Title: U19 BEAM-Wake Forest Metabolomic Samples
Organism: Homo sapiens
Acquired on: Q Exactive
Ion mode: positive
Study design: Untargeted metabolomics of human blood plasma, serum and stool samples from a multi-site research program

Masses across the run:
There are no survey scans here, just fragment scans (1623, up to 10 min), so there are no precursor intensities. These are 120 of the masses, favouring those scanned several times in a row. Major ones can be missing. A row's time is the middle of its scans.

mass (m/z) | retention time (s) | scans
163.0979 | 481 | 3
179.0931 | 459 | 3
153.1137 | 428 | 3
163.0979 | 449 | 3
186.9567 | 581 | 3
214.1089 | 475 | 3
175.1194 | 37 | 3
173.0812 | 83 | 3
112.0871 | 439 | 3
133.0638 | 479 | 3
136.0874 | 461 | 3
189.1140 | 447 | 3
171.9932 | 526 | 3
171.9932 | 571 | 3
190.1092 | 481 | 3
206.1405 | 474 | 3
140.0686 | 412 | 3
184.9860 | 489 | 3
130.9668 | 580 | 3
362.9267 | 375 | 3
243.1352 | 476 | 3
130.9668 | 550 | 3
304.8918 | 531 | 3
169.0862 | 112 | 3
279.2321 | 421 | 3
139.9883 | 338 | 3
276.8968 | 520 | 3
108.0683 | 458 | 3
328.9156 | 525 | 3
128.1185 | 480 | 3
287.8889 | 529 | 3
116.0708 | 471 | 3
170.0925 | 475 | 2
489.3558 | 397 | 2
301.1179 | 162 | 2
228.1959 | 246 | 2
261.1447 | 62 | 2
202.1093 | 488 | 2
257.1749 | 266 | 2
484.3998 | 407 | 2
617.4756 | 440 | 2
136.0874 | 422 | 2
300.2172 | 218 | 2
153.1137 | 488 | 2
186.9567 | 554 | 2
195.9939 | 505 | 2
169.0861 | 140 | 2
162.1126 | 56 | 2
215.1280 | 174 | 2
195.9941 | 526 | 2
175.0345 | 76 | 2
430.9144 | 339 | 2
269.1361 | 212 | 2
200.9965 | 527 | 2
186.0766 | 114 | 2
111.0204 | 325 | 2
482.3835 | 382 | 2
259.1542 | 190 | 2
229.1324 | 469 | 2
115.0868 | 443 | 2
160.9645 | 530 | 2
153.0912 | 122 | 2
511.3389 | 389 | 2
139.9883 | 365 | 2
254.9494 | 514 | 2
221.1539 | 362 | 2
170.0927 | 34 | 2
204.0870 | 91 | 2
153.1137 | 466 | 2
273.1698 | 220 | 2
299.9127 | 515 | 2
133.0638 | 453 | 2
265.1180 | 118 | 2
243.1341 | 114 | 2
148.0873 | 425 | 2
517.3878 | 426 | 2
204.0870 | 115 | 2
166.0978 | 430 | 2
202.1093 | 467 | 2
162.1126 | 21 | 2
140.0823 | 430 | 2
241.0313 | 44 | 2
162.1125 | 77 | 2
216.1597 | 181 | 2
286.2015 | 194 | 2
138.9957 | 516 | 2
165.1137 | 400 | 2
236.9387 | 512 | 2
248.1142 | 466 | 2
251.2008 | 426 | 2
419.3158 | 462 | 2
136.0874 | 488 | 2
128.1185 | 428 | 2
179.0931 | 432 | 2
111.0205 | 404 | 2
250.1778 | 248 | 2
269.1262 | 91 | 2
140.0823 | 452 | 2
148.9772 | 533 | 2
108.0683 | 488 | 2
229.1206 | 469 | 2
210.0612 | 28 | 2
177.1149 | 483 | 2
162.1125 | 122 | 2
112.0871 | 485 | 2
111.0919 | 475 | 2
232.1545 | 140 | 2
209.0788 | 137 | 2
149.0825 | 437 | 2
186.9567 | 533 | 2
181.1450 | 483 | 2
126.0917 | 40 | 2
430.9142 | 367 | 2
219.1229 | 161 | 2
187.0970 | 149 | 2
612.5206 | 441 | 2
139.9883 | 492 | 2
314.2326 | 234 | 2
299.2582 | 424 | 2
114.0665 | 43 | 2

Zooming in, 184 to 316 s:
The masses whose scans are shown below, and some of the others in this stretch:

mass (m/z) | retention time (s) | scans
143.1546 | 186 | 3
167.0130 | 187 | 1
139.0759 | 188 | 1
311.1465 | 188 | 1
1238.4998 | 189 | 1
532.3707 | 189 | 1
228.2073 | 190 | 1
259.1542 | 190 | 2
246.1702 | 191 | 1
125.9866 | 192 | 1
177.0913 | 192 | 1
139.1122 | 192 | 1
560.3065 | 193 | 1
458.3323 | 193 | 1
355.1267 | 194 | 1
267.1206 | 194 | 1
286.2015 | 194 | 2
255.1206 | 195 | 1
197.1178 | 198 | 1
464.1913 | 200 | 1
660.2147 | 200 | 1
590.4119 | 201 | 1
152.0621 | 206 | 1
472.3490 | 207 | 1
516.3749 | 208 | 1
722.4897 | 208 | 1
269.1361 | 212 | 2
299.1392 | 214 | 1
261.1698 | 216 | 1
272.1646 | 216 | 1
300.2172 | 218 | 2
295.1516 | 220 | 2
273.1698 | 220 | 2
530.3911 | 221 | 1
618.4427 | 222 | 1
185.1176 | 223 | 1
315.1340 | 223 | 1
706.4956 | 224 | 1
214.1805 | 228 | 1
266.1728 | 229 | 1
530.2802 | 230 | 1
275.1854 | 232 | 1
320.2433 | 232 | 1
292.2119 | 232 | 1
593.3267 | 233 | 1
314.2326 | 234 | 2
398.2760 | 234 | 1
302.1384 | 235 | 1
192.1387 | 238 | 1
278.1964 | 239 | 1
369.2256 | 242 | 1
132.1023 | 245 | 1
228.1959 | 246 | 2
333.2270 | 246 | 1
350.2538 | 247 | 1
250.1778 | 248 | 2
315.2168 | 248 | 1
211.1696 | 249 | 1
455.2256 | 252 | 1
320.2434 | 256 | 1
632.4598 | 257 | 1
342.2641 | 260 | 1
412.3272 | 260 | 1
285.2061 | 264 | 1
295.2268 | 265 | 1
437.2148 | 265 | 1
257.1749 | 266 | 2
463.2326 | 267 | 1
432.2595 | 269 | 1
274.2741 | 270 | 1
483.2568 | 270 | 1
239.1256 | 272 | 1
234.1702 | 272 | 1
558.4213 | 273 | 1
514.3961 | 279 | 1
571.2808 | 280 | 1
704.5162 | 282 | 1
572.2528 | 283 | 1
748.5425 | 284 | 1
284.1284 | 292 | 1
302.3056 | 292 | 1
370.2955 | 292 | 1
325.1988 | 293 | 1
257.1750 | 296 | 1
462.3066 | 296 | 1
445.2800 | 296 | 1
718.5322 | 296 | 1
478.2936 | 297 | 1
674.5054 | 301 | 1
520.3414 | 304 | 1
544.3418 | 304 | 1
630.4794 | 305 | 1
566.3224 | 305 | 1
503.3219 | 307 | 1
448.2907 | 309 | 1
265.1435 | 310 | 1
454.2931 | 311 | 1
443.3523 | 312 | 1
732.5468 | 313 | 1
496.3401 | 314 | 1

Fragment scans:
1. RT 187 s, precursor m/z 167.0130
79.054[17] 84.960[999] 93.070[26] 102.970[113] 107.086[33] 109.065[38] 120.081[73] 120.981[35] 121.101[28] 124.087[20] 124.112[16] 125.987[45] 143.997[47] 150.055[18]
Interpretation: Reads as inorganic or metal-containing ion. (p = 0.80)

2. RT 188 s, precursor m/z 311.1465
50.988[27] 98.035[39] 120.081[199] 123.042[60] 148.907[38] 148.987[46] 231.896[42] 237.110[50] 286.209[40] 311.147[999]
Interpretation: Small ions: 120.081 C8H10N+, 98.035 C3H4N3O+. Often a marker: 120.081 (phenylalanine immonium); isomers are possible. Ranked ion formulas (unconfirmed): C12H19N6O4+, score 0.25.

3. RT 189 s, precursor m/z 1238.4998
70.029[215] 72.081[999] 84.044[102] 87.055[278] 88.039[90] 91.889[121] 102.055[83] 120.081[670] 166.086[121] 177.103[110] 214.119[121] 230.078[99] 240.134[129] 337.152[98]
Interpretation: Small ions: 120.081 C8H10N+, 102.055 C4H8NO2+, 88.039 C3H6NO2+, 87.055 C3H7N2O+, 84.044 C4H6NO+, 72.081 C4H10N+, 70.029 C3H4NO+. Often a marker: 120.081 (phenylalanine immonium); isomers are possible.

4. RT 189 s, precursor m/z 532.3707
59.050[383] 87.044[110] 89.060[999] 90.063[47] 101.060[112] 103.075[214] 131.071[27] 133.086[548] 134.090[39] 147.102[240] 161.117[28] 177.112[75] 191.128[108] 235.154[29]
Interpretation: C24H54NO11+; most likely C24H50O11 as [M+NH4]+. No structure assigned. (p = 0.89). Class: Organooxygen compounds.
Ranked candidates for C24H50O11 [M+NH4]+: COCCOCCOCCOCCOCCOCCOCCOCCOCCOCCOC(C)C, p=17% | none of these, p=83%
Fragment ions: m/z 191.128 C9H19O4+ | m/z 177.112 C8H17O4+ | m/z 147.102 C7H15O3+ | m/z 133.086 C6H13O3+ | m/z 103.075 C5H11O2+ | m/z 101.060 C5H9O2+ | m/z 89.060 C4H9O2+ | m/z 87.044 C4H7O2+ | m/z 59.050 C3H7O+

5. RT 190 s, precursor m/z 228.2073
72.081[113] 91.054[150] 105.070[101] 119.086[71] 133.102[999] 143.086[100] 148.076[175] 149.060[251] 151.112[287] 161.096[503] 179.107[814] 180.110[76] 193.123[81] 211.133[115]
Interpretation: Ion formula probably C12H26N3O+. A better scan would help confirm this. Some main peaks are unassigned, so the spectrum may be mixed.

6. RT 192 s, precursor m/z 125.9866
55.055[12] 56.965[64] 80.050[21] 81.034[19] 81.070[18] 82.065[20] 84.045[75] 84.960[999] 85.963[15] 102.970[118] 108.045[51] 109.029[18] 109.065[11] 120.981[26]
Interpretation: Reads as calcium adduct ion (CaC3H4NO2+). (p = 0.65)

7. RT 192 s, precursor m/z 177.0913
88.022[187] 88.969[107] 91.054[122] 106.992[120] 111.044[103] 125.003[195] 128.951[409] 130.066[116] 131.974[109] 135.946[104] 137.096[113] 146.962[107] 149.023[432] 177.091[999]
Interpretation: Ion formula probably C11H13O2+. Another ion of the same compound would help confirm this. Some main peaks are unassigned, so the spectrum may be mixed.

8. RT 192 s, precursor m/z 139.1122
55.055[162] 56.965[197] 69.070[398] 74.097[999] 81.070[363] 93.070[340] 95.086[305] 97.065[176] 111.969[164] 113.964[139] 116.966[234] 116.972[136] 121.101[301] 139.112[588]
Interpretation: Ion formula probably C9H15O+. (p = 0.70).
Fragment ions: m/z 139.112 C9H15O+ precursor | m/z 121.101 C9H13+ | m/z 97.065 C6H9O+ | m/z 95.086 C7H11+ | m/z 93.070 C7H9+ | m/z 81.070 C6H9+ | m/z 69.070 C5H9+ | m/z 55.055 C4H7+

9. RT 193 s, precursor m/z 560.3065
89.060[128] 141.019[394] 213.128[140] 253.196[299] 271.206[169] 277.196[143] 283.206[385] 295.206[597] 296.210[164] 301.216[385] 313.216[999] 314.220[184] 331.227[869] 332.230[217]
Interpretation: C27H46NO11+; most likely C27H42O11 as [M+NH4]+. No structure assigned. (p = 0.89). Class: Steroids and steroid derivatives.
Ranked candidates for C27H42O11 [M+NH4]+: CC12CCC(OC3OC(C(=O)O)C(O)C(O)C3O)CC1CCC1C2C(O)CC2(C)C1CCC2(O)C(=O)CO, p=12% | Cortolone-3-glucuronide, CC12CC(OC3OC(C(=O)O)C(O)C(O)C3O)CCC1CCC1C2C(=O)CC2(C)C1CCC2(O)C(O)CO, p=9% | none of these, p=79%
Fragment ions: m/z 331.227 C21H31O3+ | m/z 301.216 C20H29O2+ | m/z 295.206 C21H27O+ | m/z 283.206 C20H27O+ | m/z 277.196 C21H25+ | m/z 271.206 C19H27O+ | m/z 253.196 C19H25+ | m/z 213.128 C15H17O+ | m/z 141.019 C6H5O4+ | m/z 89.060 C4H9O2+

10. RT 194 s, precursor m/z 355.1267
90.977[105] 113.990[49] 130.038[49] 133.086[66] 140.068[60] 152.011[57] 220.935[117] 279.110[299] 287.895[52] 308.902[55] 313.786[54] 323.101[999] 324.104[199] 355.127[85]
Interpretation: C17H20N2NaO5+; most likely C17H20N2O5 as [M+Na]+. No structure assigned. (p = 0.71).
Fragment ions: m/z 355.127 C17H20N2NaO5+ precursor | m/z 323.101 C16H16N2NaO4+ | m/z 279.110 C15H16N2NaO2+ | m/z 140.068 C5H11NNaO2+

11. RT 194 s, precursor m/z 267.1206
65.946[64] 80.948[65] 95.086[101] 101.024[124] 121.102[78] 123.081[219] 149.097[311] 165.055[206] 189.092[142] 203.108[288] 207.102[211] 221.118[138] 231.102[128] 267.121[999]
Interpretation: C12H20NaO5+; most likely C12H20O5 as [M+Na]+. No structure assigned. A better scan would help confirm this. (p = 0.77).
Fragment ions: m/z 267.121 C12H20NaO5+ precursor | m/z 207.102 C12H15O3+ | m/z 189.092 C12H13O2+ | m/z 165.055 C9H9O3+ | m/z 149.097 C10H13O+ | m/z 123.081 C8H11O+ | m/z 101.024 C4H5O3+ | m/z 95.086 C7H11+

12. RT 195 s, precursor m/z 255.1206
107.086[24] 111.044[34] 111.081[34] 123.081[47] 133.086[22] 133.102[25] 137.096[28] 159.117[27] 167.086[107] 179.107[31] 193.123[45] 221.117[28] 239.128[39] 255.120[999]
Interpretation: Small ions: 133.086 C6H13O3+, 111.081 C7H11O+. Often a marker: 133.086 (polyethylene glycol unit); isomers are possible.

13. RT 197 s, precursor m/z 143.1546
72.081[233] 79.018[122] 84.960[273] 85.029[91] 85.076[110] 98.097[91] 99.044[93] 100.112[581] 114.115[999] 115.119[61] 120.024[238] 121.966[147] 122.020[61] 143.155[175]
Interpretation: C8H19N2+; most likely C8H18N2 as [M+H]+. No structure assigned. (p = 0.84).
Fragment ions: m/z 143.155 C8H19N2+ precursor | m/z 100.112 C6H14N+ | m/z 98.097 C6H12N+ | m/z 85.076 C4H9N2+ | m/z 72.081 C4H10N+

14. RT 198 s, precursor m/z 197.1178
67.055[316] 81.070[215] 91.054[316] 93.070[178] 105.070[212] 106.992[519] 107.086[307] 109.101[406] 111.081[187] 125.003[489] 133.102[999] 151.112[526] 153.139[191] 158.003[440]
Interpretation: C11H17O3+; most likely C11H16O3 as [M+H]+. No structure assigned. A better scan would help confirm this. (p = 0.74).
Fragment ions: m/z 151.112 C10H15O+ | m/z 133.102 C10H13+ | m/z 111.081 C7H11O+ | m/z 109.101 C8H13+ | m/z 107.086 C8H11+ | m/z 105.070 C8H9+ | m/z 93.070 C7H9+ | m/z 91.054 C7H7+ | m/z 81.070 C6H9+ | m/z 67.055 C5H7+

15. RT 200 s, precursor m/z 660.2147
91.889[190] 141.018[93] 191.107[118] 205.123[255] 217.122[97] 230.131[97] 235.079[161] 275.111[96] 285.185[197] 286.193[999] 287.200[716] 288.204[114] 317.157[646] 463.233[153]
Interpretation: Small ions: 141.018 C6H5O4+.

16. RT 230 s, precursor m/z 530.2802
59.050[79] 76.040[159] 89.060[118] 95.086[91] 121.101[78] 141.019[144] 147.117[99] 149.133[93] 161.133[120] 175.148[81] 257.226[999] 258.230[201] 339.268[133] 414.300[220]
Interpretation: Ion formula probably C26H44NO8S+. This spectrum alone may not be enough to confirm it. (p = 0.60).
Ranked candidates for C26H43NO8S [M+H]+: glycodeoxycholic acid 3-sulfate, CC(CCC(=O)NCC(=O)O)C1CCC2C3CCC4CC(OS(=O)(=O)O)CCC4(C)C3CC(O)C12C, p=18% | CC(CCC(=O)NCC(=O)O)C1CCC2C3C(O)CC4CC(OS(=O)(=O)O)CCC4(C)C3CCC12C, p=3% | none of these, p=79%
Fragment ions: m/z 339.268 C24H35O+ | m/z 257.226 C19H29+ | m/z 175.148 C13H19+ | m/z 161.133 C12H17+ | m/z 149.133 C11H17+ | m/z 147.117 C11H15+ | m/z 141.019 C6H5O4+ | m/z 121.101 C9H13+ | m/z 95.086 C7H11+ | m/z 89.060 C4H9O2+ | m/z 76.040 C2H6NO2+ | m/z 59.050 C3H7O+

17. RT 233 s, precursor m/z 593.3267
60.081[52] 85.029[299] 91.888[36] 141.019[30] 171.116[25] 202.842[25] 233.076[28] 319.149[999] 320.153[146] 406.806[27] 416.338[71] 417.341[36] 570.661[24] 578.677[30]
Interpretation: Small ions: 85.029 C4H5O2+, 60.081 C3H10N+. Often a marker: 85.029 (the acylcarnitine marker); isomers are possible.

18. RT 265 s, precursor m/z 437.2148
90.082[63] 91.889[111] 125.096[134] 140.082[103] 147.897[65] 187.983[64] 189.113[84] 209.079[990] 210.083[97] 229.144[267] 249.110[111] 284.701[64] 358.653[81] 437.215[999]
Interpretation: Ion formula probably C21H34NaO8+. (p = 0.72).
Fragment ions: m/z 437.215 C21H34NaO8+ precursor | m/z 249.110 C12H18NaO4+ | m/z 229.144 C12H21O4+ | m/z 209.079 C9H14NaO4+ | m/z 189.113 C9H17O4+ | m/z 125.096 C8H13O+

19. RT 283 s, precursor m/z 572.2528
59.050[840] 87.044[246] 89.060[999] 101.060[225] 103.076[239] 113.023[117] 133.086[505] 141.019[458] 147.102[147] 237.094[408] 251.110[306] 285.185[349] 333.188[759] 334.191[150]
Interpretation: Small ions: 147.102 C7H15O3+, 141.019 C6H5O4+, 133.086 C6H13O3+, 113.023 C5H5O3+, 103.076 C5H11O2+, 101.060 C5H9O2+, 89.060 C4H9O2+, 87.044 C4H7O2+, 59.050 C3H7O+. Often a marker: 133.086 (polyethylene glycol unit), 89.060 (polyethylene glycol unit); isomers are possible. Ranked ion formulas (unconfirmed): C27H42NO10S+, score 0.37.

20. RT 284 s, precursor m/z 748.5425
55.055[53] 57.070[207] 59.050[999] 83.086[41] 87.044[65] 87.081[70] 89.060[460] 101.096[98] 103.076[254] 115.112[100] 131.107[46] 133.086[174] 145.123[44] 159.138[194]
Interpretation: C36H78NO14+; most likely C36H74O14 as [M+NH4]+. No structure assigned. (p = 0.92). Class: Organooxygen compounds.
Fragment ions: m/z 159.138 C9H19O2+ | m/z 145.123 C8H17O2+ | m/z 133.086 C6H13O3+ | m/z 131.107 C7H15O2+ | m/z 115.112 C7H15O+ | m/z 103.076 C5H11O2+ | m/z 101.096 C6H13O+ | m/z 89.060 C4H9O2+ | m/z 87.081 C5H11O+ | m/z 87.044 C4H7O2+ | m/z 83.086 C6H11+ | m/z 59.050 C3H7O+ | m/z 57.070 C4H9+ | m/z 55.055 C4H7+

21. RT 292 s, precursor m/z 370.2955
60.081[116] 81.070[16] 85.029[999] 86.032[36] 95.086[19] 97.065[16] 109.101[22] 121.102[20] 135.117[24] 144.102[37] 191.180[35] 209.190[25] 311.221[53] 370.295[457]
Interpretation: acylcarnitine; CAR 14:1; C21H39NO4; [M+H]+.
Fragment ions: m/z 370.295 C21H40NO4+ precursor | m/z 311.221 C18H31O4+ | m/z 85.029 C4H5O2+ | m/z 60.081 C3H10N+

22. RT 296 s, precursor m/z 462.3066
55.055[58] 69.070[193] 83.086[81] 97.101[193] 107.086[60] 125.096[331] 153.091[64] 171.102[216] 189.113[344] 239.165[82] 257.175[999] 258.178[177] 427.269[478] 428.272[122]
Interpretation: C23H44NO8+; most likely C23H40O8 as [M+NH4]+. No structure assigned. (p = 0.98).
Ranked candidates for C23H40O8 [M+NH4]+: CC(C)(COC(=O)CCCCCCCC(=O)O)COC(=O)CCCCCCCC(=O)O (in silico), p=13% | O=C(O)CCCCCCCC(=O)OCCCCCOC(=O)CCCCCCCC(=O)O (in silico), p=3% | none of these, p=84%
Fragment ions: m/z 427.269 C23H39O7+ | m/z 257.175 C14H25O4+ | m/z 239.165 C14H23O3+ | m/z 189.113 C9H17O4+ | m/z 171.102 C9H15O3+ | m/z 153.091 C9H13O2+ | m/z 125.096 C8H13O+ | m/z 107.086 C8H11+ | m/z 97.101 C7H13+ | m/z 83.086 C6H11+ | m/z 69.070 C5H9+ | m/z 55.055 C4H7+

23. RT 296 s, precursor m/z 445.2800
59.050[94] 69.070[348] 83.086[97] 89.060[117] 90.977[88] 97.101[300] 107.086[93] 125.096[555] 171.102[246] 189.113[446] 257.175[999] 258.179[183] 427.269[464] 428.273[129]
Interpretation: Appears at about the same time as scan 22, and together they fit one molecule, C23H40O8, as [M+NH4]+ there and [M+H]+ here. The ion is then C23H41O8+.
Ranked candidates for C23H40O8 [M+H]+: CC(C)(COC(=O)CCCCCCCC(=O)O)COC(=O)CCCCCCCC(=O)O (in silico), p=17% | O=C(O)CCCCCCCC(=O)OCCCCCOC(=O)CCCCCCCC(=O)O (in silico), p=3% | none of these, p=80%
Fragment ions: m/z 427.269 C23H39O7+ | m/z 257.175 C14H25O4+ | m/z 189.113 C9H17O4+ | m/z 171.102 C9H15O3+ | m/z 125.096 C8H13O+ | m/z 107.086 C8H11+ | m/z 97.101 C7H13+ | m/z 89.060 C4H9O2+ | m/z 83.086 C6H11+ | m/z 69.070 C5H9+ | m/z 59.050 C3H7O+

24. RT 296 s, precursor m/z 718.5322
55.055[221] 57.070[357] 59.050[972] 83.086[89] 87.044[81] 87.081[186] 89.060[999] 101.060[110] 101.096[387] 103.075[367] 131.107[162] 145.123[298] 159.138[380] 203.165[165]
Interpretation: C35H76NO13+; most likely C35H72O13 as [M+NH4]+. No structure assigned. (p = 0.96). Class: Organooxygen compounds.
Fragment ions: m/z 203.165 C11H23O3+ | m/z 159.138 C9H19O2+ | m/z 145.123 C8H17O2+ | m/z 131.107 C7H15O2+ | m/z 103.075 C5H11O2+ | m/z 101.096 C6H13O+ | m/z 101.060 C5H9O2+ | m/z 89.060 C4H9O2+ | m/z 87.081 C5H11O+ | m/z 87.044 C4H7O2+ | m/z 83.086 C6H11+ | m/z 59.050 C3H7O+ | m/z 57.070 C4H9+ | m/z 55.055 C4H7+

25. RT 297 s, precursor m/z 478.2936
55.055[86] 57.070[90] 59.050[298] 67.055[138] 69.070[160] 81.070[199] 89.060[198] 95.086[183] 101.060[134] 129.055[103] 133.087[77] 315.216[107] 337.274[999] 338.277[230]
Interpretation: Lipid: LPE 18:2 (C23H44NO7P, [M+H]+).
Fragment ions: m/z 337.274 C21H37O3+ | m/z 133.087 C6H13O3+ | m/z 129.055 C6H9O3+ | m/z 101.060 C5H9O2+ | m/z 95.086 C7H11+ | m/z 89.060 C4H9O2+ | m/z 81.070 C6H9+ | m/z 69.070 C5H9+ | m/z 67.055 C5H7+ | m/z 59.050 C3H7O+ | m/z 57.070 C4H9+ | m/z 55.055 C4H7+

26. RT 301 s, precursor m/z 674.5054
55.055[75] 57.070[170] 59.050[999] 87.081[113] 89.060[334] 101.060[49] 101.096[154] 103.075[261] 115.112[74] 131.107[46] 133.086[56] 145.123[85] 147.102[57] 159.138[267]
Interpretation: C33H72NO12+; most likely C33H68O12 as [M+NH4]+. No structure assigned. (p = 0.92). Class: Organooxygen compounds.
Fragment ions: m/z 159.138 C9H19O2+ | m/z 147.102 C7H15O3+ | m/z 145.123 C8H17O2+ | m/z 133.086 C6H13O3+ | m/z 131.107 C7H15O2+ | m/z 115.112 C7H15O+ | m/z 103.075 C5H11O2+ | m/z 101.096 C6H13O+ | m/z 101.060 C5H9O2+ | m/z 89.060 C4H9O2+ | m/z 87.081 C5H11O+ | m/z 59.050 C3H7O+ | m/z 57.070 C4H9+ | m/z 55.055 C4H7+

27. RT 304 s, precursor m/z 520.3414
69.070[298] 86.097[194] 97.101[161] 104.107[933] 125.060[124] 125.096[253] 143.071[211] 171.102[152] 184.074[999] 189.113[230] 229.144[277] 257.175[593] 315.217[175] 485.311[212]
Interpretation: Level 3: LPC 18:2 | C26H50NO7P | [M+H]+.
Fragment ions: m/z 257.175 C14H25O4+ | m/z 229.144 C12H21O4+ | m/z 189.113 C9H17O4+ | m/z 184.074 C5H15NO4P+ | m/z 171.102 C9H15O3+ | m/z 143.071 C7H11O3+ | m/z 125.096 C8H13O+ | m/z 125.060 C7H9O2+ | m/z 104.107 C5H14NO+ | m/z 97.101 C7H13+ | m/z 86.097 C5H12N+ | m/z 69.070 C5H9+

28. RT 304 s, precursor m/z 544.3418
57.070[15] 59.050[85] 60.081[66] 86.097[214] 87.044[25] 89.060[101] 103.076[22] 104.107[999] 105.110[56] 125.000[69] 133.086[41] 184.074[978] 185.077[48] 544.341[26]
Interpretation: lysophosphatidylcholine; LPC 20:4; C28H50NO7P; [M+H]+. Double-bond position and branching are not determined.
Fragment ions: m/z 544.341 C28H51NO7P+ precursor | m/z 184.074 C5H15NO4P+ | m/z 125.000 C2H6O4P+ | m/z 104.107 C5H14NO+ | m/z 86.097 C5H12N+ | m/z 60.081 C3H10N+ | m/z 59.050 C3H7O+

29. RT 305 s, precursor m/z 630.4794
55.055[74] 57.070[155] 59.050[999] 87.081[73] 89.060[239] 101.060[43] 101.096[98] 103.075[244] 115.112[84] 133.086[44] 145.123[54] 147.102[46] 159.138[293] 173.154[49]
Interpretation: C31H68NO11+; most likely C31H64O11 as [M+NH4]+. No structure assigned. (p = 0.96). Class: Organooxygen compounds.
Fragment ions: m/z 173.154 C10H21O2+ | m/z 159.138 C9H19O2+ | m/z 147.102 C7H15O3+ | m/z 145.123 C8H17O2+ | m/z 133.086 C6H13O3+ | m/z 115.112 C7H15O+ | m/z 103.075 C5H11O2+ | m/z 101.096 C6H13O+ | m/z 101.060 C5H9O2+ | m/z 89.060 C4H9O2+ | m/z 87.081 C5H11O+ | m/z 59.050 C3H7O+ | m/z 57.070 C4H9+ | m/z 55.055 C4H7+

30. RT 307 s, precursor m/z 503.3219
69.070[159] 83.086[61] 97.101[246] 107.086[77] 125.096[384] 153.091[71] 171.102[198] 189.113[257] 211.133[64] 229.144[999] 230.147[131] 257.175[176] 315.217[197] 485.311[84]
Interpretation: C26H47O9+; most likely C26H46O9 as [M+H]+. No structure assigned. (p = 0.79).
Fragment ions: m/z 485.311 C26H45O8+ | m/z 315.217 C17H31O5+ | m/z 257.175 C14H25O4+ | m/z 229.144 C12H21O4+ | m/z 211.133 C12H19O3+ | m/z 189.113 C9H17O4+ | m/z 171.102 C9H15O3+ | m/z 153.091 C9H13O2+ | m/z 125.096 C8H13O+ | m/z 107.086 C8H11+ | m/z 97.101 C7H13+ | m/z 83.086 C6H11+ | m/z 69.070 C5H9+

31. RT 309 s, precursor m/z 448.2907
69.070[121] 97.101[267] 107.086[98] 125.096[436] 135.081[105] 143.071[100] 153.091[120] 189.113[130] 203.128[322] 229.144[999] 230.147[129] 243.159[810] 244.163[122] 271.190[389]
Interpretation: C22H42NO8+; most likely C22H38O8 as [M+NH4]+. No structure assigned. (p = 0.97).
Fragment ions: m/z 271.190 C15H27O4+ | m/z 243.159 C13H23O4+ | m/z 229.144 C12H21O4+ | m/z 203.128 C10H19O4+ | m/z 189.113 C9H17O4+ | m/z 153.091 C9H13O2+ | m/z 143.071 C7H11O3+ | m/z 135.081 C9H11O+ | m/z 125.096 C8H13O+ | m/z 107.086 C8H11+ | m/z 97.101 C7H13+ | m/z 69.070 C5H9+

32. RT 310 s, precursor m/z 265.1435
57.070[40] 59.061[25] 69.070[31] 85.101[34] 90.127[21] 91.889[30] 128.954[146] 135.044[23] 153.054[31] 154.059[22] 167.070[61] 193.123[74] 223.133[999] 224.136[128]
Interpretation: Ion formula C15H21O4+; adduct and structure open. (p = 0.98).
Fragment ions: m/z 223.133 C13H19O3+ | m/z 193.123 C12H17O2+ | m/z 167.070 C9H11O3+

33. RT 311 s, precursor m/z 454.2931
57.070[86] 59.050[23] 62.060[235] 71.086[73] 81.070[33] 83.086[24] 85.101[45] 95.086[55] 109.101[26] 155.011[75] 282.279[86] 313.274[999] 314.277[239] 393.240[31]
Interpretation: [M+H]+ of LPE 16:0, C21H44NO7P (rule-based lipid annotation).
Fragment ions: m/z 313.274 C19H37O3+ | m/z 282.279 C18H36NO+ | m/z 155.011 C3H8O5P+ | m/z 95.086 C7H11+ | m/z 85.101 C6H13+ | m/z 71.086 C5H11+ | m/z 62.060 C2H8NO+ | m/z 57.070 C4H9+

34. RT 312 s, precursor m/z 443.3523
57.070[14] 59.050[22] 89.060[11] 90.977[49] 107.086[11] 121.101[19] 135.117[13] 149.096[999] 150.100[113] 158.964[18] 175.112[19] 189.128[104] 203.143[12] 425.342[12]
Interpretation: Ion formula probably C29H47O3+. (p = 0.77). Class: Prenol lipids.
Fragment ions: m/z 189.128 C13H17O+ | m/z 149.096 C10H13O+

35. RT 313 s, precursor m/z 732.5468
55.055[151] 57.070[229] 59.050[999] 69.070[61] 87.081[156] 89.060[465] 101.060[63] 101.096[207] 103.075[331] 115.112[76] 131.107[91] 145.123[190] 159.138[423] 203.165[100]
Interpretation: C36H78NO13+; most likely C36H74O13 as [M+NH4]+. No structure assigned. (p = 0.93). Class: Organooxygen compounds.
Fragment ions: m/z 203.165 C11H23O3+ | m/z 159.138 C9H19O2+ | m/z 145.123 C8H17O2+ | m/z 131.107 C7H15O2+ | m/z 115.112 C7H15O+ | m/z 103.075 C5H11O2+ | m/z 101.096 C6H13O+ | m/z 101.060 C5H9O2+ | m/z 89.060 C4H9O2+ | m/z 87.081 C5H11O+ | m/z 69.070 C5H9+ | m/z 59.050 C3H7O+ | m/z 57.070 C4H9+ | m/z 55.055 C4H7+

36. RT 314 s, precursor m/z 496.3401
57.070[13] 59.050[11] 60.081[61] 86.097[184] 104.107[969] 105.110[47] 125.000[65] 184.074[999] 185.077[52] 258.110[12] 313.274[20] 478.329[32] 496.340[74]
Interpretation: LPC 16:0, C24H50NO7P, [M+H]+; lysophosphatidylcholine by its class-specific fragments.
Fragment ions: m/z 496.340 C24H51NO7P+ precursor | m/z 184.074 C5H15NO4P+ | m/z 125.000 C2H6O4P+ | m/z 104.107 C5H14NO+ | m/z 86.097 C5H12N+ | m/z 60.081 C3H10N+

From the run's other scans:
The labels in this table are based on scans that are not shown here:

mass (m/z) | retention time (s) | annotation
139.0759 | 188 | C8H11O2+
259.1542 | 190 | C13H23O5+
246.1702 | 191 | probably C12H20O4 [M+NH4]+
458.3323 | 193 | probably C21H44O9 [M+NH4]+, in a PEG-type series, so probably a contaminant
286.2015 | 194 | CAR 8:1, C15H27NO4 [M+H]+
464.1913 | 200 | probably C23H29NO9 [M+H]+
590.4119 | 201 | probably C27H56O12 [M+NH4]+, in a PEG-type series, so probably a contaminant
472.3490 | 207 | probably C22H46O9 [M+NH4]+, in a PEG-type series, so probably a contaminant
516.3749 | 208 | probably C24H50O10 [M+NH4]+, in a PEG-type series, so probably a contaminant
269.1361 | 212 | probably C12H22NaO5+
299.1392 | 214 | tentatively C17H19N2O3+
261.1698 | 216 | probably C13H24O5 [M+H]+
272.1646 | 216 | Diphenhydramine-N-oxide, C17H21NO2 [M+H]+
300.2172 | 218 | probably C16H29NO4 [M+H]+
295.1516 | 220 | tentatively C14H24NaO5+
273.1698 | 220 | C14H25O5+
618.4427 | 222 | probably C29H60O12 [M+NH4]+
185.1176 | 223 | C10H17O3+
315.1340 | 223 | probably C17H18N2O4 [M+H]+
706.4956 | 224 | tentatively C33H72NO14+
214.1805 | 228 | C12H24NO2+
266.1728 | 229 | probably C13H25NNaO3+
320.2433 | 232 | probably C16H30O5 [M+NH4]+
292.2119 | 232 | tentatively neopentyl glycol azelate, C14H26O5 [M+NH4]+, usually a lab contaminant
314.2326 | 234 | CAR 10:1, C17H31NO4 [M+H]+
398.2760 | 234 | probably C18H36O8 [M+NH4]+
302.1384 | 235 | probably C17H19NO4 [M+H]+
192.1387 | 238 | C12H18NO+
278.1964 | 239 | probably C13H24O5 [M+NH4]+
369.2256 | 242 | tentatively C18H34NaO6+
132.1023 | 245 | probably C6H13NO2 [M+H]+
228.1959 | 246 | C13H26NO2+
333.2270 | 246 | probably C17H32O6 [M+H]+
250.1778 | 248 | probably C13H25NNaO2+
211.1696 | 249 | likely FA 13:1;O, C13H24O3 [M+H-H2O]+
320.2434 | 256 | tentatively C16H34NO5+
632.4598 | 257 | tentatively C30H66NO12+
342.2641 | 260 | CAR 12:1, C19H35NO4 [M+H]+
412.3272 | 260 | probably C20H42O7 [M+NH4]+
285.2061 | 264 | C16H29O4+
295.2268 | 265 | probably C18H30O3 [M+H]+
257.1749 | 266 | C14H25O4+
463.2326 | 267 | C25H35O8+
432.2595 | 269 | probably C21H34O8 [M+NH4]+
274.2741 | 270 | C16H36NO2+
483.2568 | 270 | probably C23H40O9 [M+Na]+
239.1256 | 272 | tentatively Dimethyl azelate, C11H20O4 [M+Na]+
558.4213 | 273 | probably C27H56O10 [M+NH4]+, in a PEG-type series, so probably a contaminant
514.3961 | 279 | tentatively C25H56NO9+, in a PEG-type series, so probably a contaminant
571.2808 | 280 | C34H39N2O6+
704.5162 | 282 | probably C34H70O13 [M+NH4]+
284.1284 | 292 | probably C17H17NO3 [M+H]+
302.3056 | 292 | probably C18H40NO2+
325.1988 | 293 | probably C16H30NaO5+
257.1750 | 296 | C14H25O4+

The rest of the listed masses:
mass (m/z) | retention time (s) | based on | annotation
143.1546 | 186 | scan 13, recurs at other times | probably C8H18N2 [M+H]+ (perhaps background, or a peak's tail)
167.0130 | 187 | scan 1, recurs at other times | probably an inorganic or metal-containing ion (perhaps background, or a peak's tail)
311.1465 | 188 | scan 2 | no label
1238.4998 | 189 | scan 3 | no label
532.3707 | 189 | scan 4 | probably C24H50O11 [M+NH4]+, in a PEG-type series, so probably a contaminant
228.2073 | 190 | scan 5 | tentatively C12H26N3O+ (the spectrum may be mixed)
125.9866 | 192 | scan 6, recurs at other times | probably a calcium adduct ion (perhaps background, or a peak's tail)
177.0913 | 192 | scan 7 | tentatively C11H13O2+ (the spectrum may be mixed)
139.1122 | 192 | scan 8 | tentatively C9H15O+
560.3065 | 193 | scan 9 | probably C27H42O11 [M+NH4]+
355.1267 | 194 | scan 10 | probably C17H20N2O5 [M+Na]+
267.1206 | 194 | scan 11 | probably C12H20O5 [M+Na]+
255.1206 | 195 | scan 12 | no label
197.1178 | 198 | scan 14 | probably C11H16O3 [M+H]+
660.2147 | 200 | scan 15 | no label
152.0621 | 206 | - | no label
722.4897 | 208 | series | probably an ethoxylated polymer, in a series with steps of C2H4O
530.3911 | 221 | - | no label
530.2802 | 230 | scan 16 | tentatively C26H44NO8S+
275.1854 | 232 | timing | probably [M+H]+ of the molecule that gives 292.2119 (tentatively neopentyl glycol azelate), usually a lab contaminant
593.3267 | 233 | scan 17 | no label
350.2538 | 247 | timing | probably [M+NH4]+ of the molecule that gives 333.2270 (C17H32O6)
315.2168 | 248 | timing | probably [M+H-H2O]+ of the molecule that gives 333.2270 (C17H32O6)
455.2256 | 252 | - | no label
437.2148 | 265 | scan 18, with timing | probably [M+Na]+ of the molecule that gives 432.2595 (C21H34O8)
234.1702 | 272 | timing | probably [M+NH4]+ of the molecule that gives 239.1256 (tentatively Dimethyl azelate)
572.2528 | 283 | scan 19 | no label
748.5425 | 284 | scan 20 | probably C36H74O14 [M+NH4]+
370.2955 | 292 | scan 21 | CAR 14:1, C21H39NO4 [M+H]+
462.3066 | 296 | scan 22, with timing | probably [M+NH4]+ of the molecule that gives 445.2800 (C23H40O8)
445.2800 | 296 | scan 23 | probably C23H40O8 [M+H]+
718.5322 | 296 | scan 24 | probably C35H72O13 [M+NH4]+, in a PEG-type series, so probably a contaminant
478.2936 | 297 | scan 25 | LPE 18:2, C23H44NO7P [M+H]+
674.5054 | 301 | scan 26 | probably C33H68O12 [M+NH4]+, in a PEG-type series, so probably a contaminant
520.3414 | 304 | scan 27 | LPC 18:2, C26H50NO7P [M+H]+
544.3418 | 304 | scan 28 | LPC 20:4, C28H50NO7P [M+H]+
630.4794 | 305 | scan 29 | probably C31H64O11 [M+NH4]+, in a PEG-type series, so probably a contaminant
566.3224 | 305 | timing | probably [M+Na]+ of the molecule that gives 544.3418 (LPC 20:4)
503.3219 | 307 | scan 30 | probably C26H46O9 [M+H]+
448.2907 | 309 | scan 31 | probably C22H38O8 [M+NH4]+
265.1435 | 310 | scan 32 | C15H21O4+
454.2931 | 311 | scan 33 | LPE 16:0, C21H44NO7P [M+H]+
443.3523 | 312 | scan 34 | tentatively C29H47O3+
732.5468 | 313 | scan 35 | probably C36H74O13 [M+NH4]+
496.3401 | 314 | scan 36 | LPC 16:0, C24H50NO7P [M+H]+

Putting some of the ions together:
- At 232 s, 2 masses probably come from one molecule, tentatively neopentyl glycol azelate (C14H26O5), usually a lab contaminant: 292.2119 [M+NH4]+ and 275.1854 [M+H]+.
- At 246 s, 3 masses probably come from one molecule, C17H32O6: 333.2270 [M+H]+, 350.2538 [M+NH4]+ and 315.2168 [M+H-H2O]+.
- At 269 s, 2 masses probably come from one molecule, C21H34O8: 432.2595 [M+NH4]+ and 437.2148 [M+Na]+.
- At 272 s, 2 masses probably come from one molecule, tentatively Dimethyl azelate (C11H20O4): 239.1256 [M+Na]+ and 234.1702 [M+NH4]+.
- At 296 s, 2 masses probably come from one molecule, C23H40O8: 445.2800 [M+H]+ and 462.3066 [M+NH4]+.
- At 304 s, 2 masses probably come from one molecule, LPC 20:4 (C28H50NO7P): 544.3418 [M+H]+ and 566.3224 [M+Na]+.